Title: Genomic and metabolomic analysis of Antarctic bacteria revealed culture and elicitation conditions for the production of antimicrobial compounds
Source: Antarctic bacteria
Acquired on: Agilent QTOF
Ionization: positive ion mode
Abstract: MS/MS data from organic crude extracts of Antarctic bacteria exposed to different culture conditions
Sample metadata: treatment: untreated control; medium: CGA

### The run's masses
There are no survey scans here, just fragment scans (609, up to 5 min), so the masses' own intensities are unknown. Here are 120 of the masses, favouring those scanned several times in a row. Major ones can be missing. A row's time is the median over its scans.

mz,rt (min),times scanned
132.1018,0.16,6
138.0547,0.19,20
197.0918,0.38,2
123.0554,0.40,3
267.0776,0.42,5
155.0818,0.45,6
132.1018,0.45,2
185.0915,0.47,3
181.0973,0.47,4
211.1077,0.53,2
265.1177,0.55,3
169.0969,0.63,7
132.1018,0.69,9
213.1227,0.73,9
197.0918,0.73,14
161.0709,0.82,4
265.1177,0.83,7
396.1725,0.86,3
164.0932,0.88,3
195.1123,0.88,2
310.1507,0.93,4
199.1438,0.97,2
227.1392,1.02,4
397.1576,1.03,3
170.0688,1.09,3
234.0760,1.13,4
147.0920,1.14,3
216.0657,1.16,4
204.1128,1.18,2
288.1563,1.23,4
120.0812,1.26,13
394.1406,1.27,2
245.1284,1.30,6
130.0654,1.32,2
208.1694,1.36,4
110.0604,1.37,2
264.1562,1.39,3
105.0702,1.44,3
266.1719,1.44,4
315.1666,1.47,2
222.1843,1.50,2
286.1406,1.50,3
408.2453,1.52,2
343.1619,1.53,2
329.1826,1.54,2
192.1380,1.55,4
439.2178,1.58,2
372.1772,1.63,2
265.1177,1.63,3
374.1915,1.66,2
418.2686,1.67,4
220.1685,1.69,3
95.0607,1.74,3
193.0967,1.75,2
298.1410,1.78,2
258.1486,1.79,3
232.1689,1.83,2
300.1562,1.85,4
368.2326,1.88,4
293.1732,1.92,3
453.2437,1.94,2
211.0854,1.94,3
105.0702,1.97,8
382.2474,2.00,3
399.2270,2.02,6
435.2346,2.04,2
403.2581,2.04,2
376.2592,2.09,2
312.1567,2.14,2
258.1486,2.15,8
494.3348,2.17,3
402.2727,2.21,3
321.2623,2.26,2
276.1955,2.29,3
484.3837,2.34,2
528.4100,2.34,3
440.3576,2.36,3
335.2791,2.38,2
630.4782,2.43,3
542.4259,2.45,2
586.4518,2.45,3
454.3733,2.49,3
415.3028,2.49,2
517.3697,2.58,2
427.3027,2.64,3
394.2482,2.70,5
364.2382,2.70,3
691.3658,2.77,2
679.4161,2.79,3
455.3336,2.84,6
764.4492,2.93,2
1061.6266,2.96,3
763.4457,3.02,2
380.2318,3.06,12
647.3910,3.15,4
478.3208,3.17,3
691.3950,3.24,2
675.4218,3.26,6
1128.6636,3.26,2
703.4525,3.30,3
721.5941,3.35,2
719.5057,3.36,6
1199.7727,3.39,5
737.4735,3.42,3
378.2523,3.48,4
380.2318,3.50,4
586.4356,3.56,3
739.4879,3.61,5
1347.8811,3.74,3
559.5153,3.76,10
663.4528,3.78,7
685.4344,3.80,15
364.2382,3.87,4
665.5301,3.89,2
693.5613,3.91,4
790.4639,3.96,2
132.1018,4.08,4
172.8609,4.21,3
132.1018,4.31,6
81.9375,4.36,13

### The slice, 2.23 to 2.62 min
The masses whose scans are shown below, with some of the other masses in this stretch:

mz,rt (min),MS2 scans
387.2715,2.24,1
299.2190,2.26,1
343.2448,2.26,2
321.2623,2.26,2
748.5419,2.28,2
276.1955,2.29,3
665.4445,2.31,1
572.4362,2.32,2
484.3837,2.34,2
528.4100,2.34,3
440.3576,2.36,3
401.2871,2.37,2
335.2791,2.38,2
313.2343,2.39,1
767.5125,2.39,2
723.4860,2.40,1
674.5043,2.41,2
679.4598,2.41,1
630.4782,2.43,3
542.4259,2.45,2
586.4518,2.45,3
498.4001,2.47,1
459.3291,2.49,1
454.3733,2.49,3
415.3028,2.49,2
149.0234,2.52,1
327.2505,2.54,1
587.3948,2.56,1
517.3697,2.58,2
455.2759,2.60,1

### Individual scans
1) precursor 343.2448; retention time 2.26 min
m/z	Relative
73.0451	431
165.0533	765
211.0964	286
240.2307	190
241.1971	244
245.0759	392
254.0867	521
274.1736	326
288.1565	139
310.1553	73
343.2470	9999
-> Composition C17H36NaO5+; not identified further. Another ion of the same compound would help confirm this.

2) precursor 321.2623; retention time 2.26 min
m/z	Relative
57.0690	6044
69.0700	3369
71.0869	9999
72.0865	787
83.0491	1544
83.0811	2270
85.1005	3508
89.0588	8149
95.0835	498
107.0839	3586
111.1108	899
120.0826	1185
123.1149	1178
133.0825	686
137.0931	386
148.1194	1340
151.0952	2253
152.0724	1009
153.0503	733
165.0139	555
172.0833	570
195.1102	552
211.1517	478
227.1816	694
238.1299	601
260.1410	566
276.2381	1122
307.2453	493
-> Candidate ion formulas, none certain: C17H37O5+ 0.65; C18H33N4O+ 0.08. Top candidate: [M+H]+ of C17H36O5. If C17H37O5+: fragments: 307.2453 C16H35O5+, 151.0952 C6H15O4+, 123.1149 C9H15+, 107.0839 C8H11+, 85.1005 C6H13+, 83.0491 C5H7O+, 71.0869 C5H11+, 69.0700 C5H9+, 57.0690 C4H9+. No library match.

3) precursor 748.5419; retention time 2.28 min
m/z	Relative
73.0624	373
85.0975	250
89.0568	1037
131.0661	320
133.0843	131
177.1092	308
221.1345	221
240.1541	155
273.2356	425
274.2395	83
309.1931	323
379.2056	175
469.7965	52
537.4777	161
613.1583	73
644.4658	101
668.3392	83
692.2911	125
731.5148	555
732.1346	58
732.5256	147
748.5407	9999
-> Best ion formula, uncertain: C36H78NO14+. A better scan would help confirm this.

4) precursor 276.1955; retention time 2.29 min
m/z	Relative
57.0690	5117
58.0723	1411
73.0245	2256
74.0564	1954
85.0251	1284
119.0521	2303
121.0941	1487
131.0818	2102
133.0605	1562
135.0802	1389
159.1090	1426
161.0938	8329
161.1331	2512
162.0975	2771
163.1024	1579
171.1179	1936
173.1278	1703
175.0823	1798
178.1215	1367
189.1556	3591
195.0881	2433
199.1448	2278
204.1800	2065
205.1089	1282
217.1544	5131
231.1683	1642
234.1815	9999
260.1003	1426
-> Best ion formula, uncertain: C17H26NO2+. Some main peaks are unassigned, so the spectrum may be mixed.

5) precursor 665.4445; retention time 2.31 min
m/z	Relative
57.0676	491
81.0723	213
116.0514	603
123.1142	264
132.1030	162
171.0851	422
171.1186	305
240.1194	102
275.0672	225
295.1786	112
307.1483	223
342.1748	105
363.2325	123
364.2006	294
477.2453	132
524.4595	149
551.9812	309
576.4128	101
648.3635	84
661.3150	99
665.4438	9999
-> Best ion formula, uncertain: C32H66NaO12+. Another ion of the same compound would help confirm this.

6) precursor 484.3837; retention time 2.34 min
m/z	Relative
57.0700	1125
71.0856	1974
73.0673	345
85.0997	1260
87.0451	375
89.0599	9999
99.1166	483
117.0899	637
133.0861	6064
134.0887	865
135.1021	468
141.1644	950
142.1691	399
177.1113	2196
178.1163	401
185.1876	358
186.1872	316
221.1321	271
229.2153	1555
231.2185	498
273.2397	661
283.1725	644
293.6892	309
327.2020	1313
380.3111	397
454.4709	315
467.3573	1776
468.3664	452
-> Tentatively CCCCCCCCCCOCCOCCOCCOCCOCCOCCOCCO or a related isomer (C24H50O8, [M+NH4]+).
Fragment ions:
m/z 57.0700 C4H9+
m/z 71.0856 C5H11+
m/z 85.0997 C6H13+
m/z 89.0599 C4H9O2+
m/z 99.1166 C7H15+
m/z 117.0899 C6H13O2+
m/z 133.0861 C6H13O3+
m/z 135.1021 C6H15O3+
m/z 141.1644 C10H21+
m/z 177.1113 C8H17O4+
m/z 229.2153 C14H29O2+
m/z 283.1725 C12H27O7+
m/z 327.2020 C14H31O8+
m/z 467.3573 C24H51O8+ (loss of NH3)

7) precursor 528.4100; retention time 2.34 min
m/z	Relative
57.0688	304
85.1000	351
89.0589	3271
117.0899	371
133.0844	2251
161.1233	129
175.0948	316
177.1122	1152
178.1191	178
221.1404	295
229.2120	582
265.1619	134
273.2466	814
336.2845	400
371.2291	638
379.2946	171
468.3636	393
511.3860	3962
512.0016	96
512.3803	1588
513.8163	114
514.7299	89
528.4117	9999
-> Composition C26H58NO9+; not identified further. Likely class: Organooxygen compounds.
Fragment ions:
m/z 57.0688 C4H9+
m/z 85.1000 C6H13+
m/z 89.0589 C4H9O2+
m/z 117.0899 C6H13O2+
m/z 133.0844 C6H13O3+
m/z 175.0948 C8H15O4+
m/z 177.1122 C8H17O4+
m/z 371.2291 C16H35O9+
m/z 511.3860 C26H55O9+ (loss of NH3)
m/z 512.3803 C25H54NO9+ (loss of CH4)
m/z 528.4117 precursor

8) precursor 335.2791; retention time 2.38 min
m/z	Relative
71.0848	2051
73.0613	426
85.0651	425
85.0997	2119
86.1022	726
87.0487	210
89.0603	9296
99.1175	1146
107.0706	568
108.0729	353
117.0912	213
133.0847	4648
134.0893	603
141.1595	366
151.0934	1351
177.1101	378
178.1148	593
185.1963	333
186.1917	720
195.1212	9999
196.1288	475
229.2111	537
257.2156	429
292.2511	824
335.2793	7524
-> Tentatively 2-[2-[2-(2-decoxyethoxy)ethoxy]ethoxy]ethanol, CCCCCCCCCCOCCOCCOCCOCCO or a related isomer (C18H38O5, [M+H]+).
Fragment ions:
m/z 71.0848 C5H11+
m/z 85.0651 C5H9O+
m/z 85.0997 C6H13+
m/z 99.1175 C7H15+
m/z 107.0706 C4H11O3+
m/z 195.1212 C8H19O5+
m/z 335.2793 precursor

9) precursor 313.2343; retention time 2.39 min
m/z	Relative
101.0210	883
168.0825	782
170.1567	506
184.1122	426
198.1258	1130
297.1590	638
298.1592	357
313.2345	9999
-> Best ion formula, uncertain: C16H34NaO4+. Another ion of the same compound would help confirm this.

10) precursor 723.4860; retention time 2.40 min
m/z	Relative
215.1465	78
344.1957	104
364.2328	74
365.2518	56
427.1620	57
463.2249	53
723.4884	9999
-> C35H72NaO13+; most likely C35H72O13 as [M+Na]+. No structure assigned. Another ion of the same compound would help confirm this.
Fragment ions:
m/z 365.2518 C18H37O7+
m/z 723.4884 precursor

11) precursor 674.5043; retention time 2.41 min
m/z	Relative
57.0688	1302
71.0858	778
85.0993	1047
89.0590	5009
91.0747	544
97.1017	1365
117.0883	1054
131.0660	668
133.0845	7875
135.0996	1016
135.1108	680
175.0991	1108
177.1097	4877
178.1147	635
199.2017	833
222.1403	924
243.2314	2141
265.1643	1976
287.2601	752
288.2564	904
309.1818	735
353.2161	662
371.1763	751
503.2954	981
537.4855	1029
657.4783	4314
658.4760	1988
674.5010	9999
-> Composition C33H72NO12+; not identified further.
Fragment ions:
m/z 57.0688 C4H9+
m/z 71.0858 C5H11+
m/z 85.0993 C6H13+
m/z 89.0590 C4H9O2+
m/z 91.0747 C4H11O2+
m/z 97.1017 C7H13+
m/z 133.0845 C6H13O3+
m/z 135.0996 C6H15O3+
m/z 243.2314 C15H31O2+
m/z 265.1643 C12H25O6+
m/z 309.1818 C21H25O2+
m/z 353.2161 C16H33O8+
m/z 657.4783 C33H69O12+ (loss of NH3)
m/z 658.4760 C32H68NO12+ (loss of CH4)
m/z 674.5010 precursor

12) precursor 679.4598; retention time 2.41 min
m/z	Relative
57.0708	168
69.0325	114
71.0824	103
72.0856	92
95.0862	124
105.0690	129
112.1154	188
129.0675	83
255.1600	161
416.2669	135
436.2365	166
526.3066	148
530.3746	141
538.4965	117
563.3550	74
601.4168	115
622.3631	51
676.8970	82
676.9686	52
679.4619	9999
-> Composition C33H68NaO12+; not identified further. Another ion of the same compound would help confirm this.

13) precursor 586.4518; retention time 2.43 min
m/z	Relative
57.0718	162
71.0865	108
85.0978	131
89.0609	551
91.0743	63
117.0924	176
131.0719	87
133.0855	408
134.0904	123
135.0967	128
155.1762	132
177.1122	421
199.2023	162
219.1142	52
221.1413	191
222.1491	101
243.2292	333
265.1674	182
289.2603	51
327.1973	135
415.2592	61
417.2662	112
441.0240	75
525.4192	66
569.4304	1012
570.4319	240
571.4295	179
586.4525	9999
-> Composition C29H64NO10+; not identified further. A better scan would help confirm this.

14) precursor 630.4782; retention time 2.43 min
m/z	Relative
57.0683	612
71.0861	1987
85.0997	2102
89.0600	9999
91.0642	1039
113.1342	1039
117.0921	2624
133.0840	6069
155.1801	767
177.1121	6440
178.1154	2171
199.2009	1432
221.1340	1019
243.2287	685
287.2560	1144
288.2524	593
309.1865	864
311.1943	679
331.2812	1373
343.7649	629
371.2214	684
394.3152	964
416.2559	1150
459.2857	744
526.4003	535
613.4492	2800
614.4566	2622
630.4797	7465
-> C31H68NO11+; most likely C31H64O11 as [M+NH4]+. No structure assigned. Likely class: Organooxygen compounds.
Possible structures for C31H64O11 [M+NH4]+ (probability):
CCCCCCCCCCCOCCOCCOCCOCCOCCOCCOCCOCCOCCOCCO 0.48
none of these 0.52
Fragment ions:
m/z 57.0683 C4H9+
m/z 71.0861 C5H11+
m/z 85.0997 C6H13+
m/z 89.0600 C4H9O2+
m/z 117.0921 C6H13O2+
m/z 133.0840 C6H13O3+
m/z 155.1801 C11H23+
m/z 177.1121 C8H17O4+
m/z 221.1340 C17H17+
m/z 243.2287 C15H31O2+
m/z 287.2560 C17H35O3+
m/z 288.2524 C16H34NO3+
m/z 309.1865 C21H25O2+
m/z 331.2812 C19H39O4+
m/z 394.3152 C20H44NO6+
m/z 613.4492 C31H65O11+ (loss of NH3)
m/z 630.4797 precursor

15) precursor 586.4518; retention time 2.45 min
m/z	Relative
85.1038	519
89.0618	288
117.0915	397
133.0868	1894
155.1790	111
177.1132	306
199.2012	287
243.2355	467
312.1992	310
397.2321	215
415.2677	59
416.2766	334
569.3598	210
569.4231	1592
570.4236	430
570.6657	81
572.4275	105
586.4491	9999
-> C29H64NO10+; most likely C29H60O10 as [M+NH4]+. No structure assigned.
Possible structures for C29H60O10 [M+NH4]+ (probability):
CCCCCCCCCCCOCCOCCOCCOCCOCCOCCOCCOCCOCCO 0.49
none of these 0.51
Fragment ions:
m/z 117.0915 C6H13O2+
m/z 133.0868 C6H13O3+
m/z 155.1790 C11H23+
m/z 177.1132 C8H17O4+
m/z 312.1992 C13H30NO7+
m/z 569.4231 C29H61O10+ (loss of NH3)
m/z 586.4491 precursor

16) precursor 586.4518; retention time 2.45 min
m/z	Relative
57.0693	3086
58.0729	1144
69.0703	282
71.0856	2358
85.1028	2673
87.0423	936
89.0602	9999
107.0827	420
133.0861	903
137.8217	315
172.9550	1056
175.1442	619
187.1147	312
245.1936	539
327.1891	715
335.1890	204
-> C29H64NO10+; most likely C29H60O10 as [M+NH4]+. No structure assigned. Likely class: Organooxygen compounds.
Possible structures for C29H60O10 [M+NH4]+ (probability):
CCCCCCCCCCCOCCOCCOCCOCCOCCOCCOCCOCCOCCO 0.52
none of these 0.48
Fragment ions:
m/z 57.0693 C4H9+
m/z 71.0856 C5H11+
m/z 87.0423 C4H7O2+
m/z 89.0602 C4H9O2+
m/z 133.0861 C6H13O3+

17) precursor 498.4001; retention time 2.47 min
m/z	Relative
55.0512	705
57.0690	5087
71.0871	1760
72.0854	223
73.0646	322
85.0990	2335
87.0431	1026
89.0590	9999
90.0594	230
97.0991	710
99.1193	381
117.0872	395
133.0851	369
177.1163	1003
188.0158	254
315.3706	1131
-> C25H56NO8+; most likely C25H52O8 as [M+NH4]+. No structure assigned. A better scan would help confirm this.
Possible structures for C25H52O8 [M+NH4]+ (probability):
CCCCCCCCCCCOCCOCCOCCOCCOCCOCCOCCO 0.42
none of these 0.58
Fragment ions:
m/z 57.0690 C4H9+
m/z 87.0431 C4H7O2+
m/z 89.0590 C4H9O2+

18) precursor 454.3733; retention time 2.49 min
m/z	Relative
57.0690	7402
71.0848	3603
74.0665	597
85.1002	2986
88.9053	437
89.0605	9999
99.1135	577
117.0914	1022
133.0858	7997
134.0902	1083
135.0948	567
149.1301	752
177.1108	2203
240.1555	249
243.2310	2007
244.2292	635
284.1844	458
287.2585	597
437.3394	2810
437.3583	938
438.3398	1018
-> Tentatively CCCCCCCCCCCOCCOCCOCCOCCOCCOCCO or a related isomer (C23H48O7, [M+NH4]+).
Fragment ions:
m/z 57.0690 C4H9+
m/z 71.0848 C5H11+
m/z 85.1002 C6H13+
m/z 89.0605 C4H9O2+
m/z 117.0914 C6H13O2+
m/z 133.0858 C6H13O3+
m/z 177.1108 C8H17O4+
m/z 243.2310 C15H31O2+

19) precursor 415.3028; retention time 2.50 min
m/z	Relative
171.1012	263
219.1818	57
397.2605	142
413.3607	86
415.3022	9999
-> Composition C21H44NaO6+; not identified further. Another ion of the same compound would help confirm this.

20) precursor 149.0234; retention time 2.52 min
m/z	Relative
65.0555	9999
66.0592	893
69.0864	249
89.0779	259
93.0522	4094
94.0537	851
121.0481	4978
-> Best ion formula, uncertain: C8H5O3+. A better scan would help confirm this. Some main peaks are unassigned, so the spectrum may be mixed.

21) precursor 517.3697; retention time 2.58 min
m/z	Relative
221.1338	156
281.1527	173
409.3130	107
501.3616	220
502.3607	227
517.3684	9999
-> Composition C26H54NaO8+; not identified further. Another ion of the same compound would help confirm this.

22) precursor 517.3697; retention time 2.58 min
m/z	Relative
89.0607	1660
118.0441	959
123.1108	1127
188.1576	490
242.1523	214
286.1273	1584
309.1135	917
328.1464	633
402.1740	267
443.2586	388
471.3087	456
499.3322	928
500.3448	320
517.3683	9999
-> Composition C26H54NaO8+; not identified further. Another ion of the same compound would help confirm this.

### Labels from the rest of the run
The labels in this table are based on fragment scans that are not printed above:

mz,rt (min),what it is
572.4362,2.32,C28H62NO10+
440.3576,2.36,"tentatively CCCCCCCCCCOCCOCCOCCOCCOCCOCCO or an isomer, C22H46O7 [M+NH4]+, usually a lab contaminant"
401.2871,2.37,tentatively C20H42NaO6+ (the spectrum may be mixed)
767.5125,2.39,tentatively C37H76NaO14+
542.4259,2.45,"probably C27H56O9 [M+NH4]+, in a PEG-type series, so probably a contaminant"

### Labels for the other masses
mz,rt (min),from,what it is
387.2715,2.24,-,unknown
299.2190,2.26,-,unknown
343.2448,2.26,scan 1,probably C17H36NaO5+
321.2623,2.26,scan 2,unknown
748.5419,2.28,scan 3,tentatively C36H78NO14+
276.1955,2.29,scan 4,tentatively C17H26NO2+ (the spectrum may be mixed)
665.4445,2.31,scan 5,tentatively C32H66NaO12+
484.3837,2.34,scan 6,"tentatively CCCCCCCCCCOCCOCCOCCOCCOCCOCCOCCO or an isomer, C24H50O8 [M+NH4]+, usually a lab contaminant"
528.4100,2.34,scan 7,C26H58NO9+
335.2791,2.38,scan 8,"tentatively 2-[2-[2-(2-decoxyethoxy)ethoxy]ethoxy]ethanol or an isomer, C18H38O5 [M+H]+, usually a lab contaminant"
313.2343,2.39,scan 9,tentatively C16H34NaO4+
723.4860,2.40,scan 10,probably C35H72O13 [M+Na]+
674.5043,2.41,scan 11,"C33H72NO12+, in a PEG-type series, so probably a contaminant"
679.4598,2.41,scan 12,probably C33H68NaO12+
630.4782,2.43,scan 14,"probably C31H64O11 [M+NH4]+, in a PEG-type series, so probably a contaminant"
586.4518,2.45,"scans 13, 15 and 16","probably C29H60O10 [M+NH4]+, in a PEG-type series, so probably a contaminant"
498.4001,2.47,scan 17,"probably C25H52O8 [M+NH4]+, in a PEG-type series, so probably a contaminant"
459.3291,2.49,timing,"probably [M+Na]+ of the molecule that gives 454.3733 (tentatively CCCCCCCCCCCOCCOCCOCCOCCOCCOCCO or an isomer), usually a lab contaminant"
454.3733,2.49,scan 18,"tentatively CCCCCCCCCCCOCCOCCOCCOCCOCCOCCO or an isomer, C23H48O7 [M+NH4]+, usually a lab contaminant"
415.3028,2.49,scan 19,probably C21H44NaO6+
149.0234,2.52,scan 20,tentatively C8H5O3+ (the spectrum may be mixed)
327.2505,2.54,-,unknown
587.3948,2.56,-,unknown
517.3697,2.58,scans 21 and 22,probably C26H54NaO8+
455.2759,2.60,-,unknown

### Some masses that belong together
- At 2.49 min, 2 masses probably come from one molecule, tentatively CCCCCCCCCCCOCCOCCOCCOCCOCCOCCO or an isomer (C23H48O7), usually a lab contaminant: 454.3733 [M+NH4]+ and 459.3291 [M+Na]+.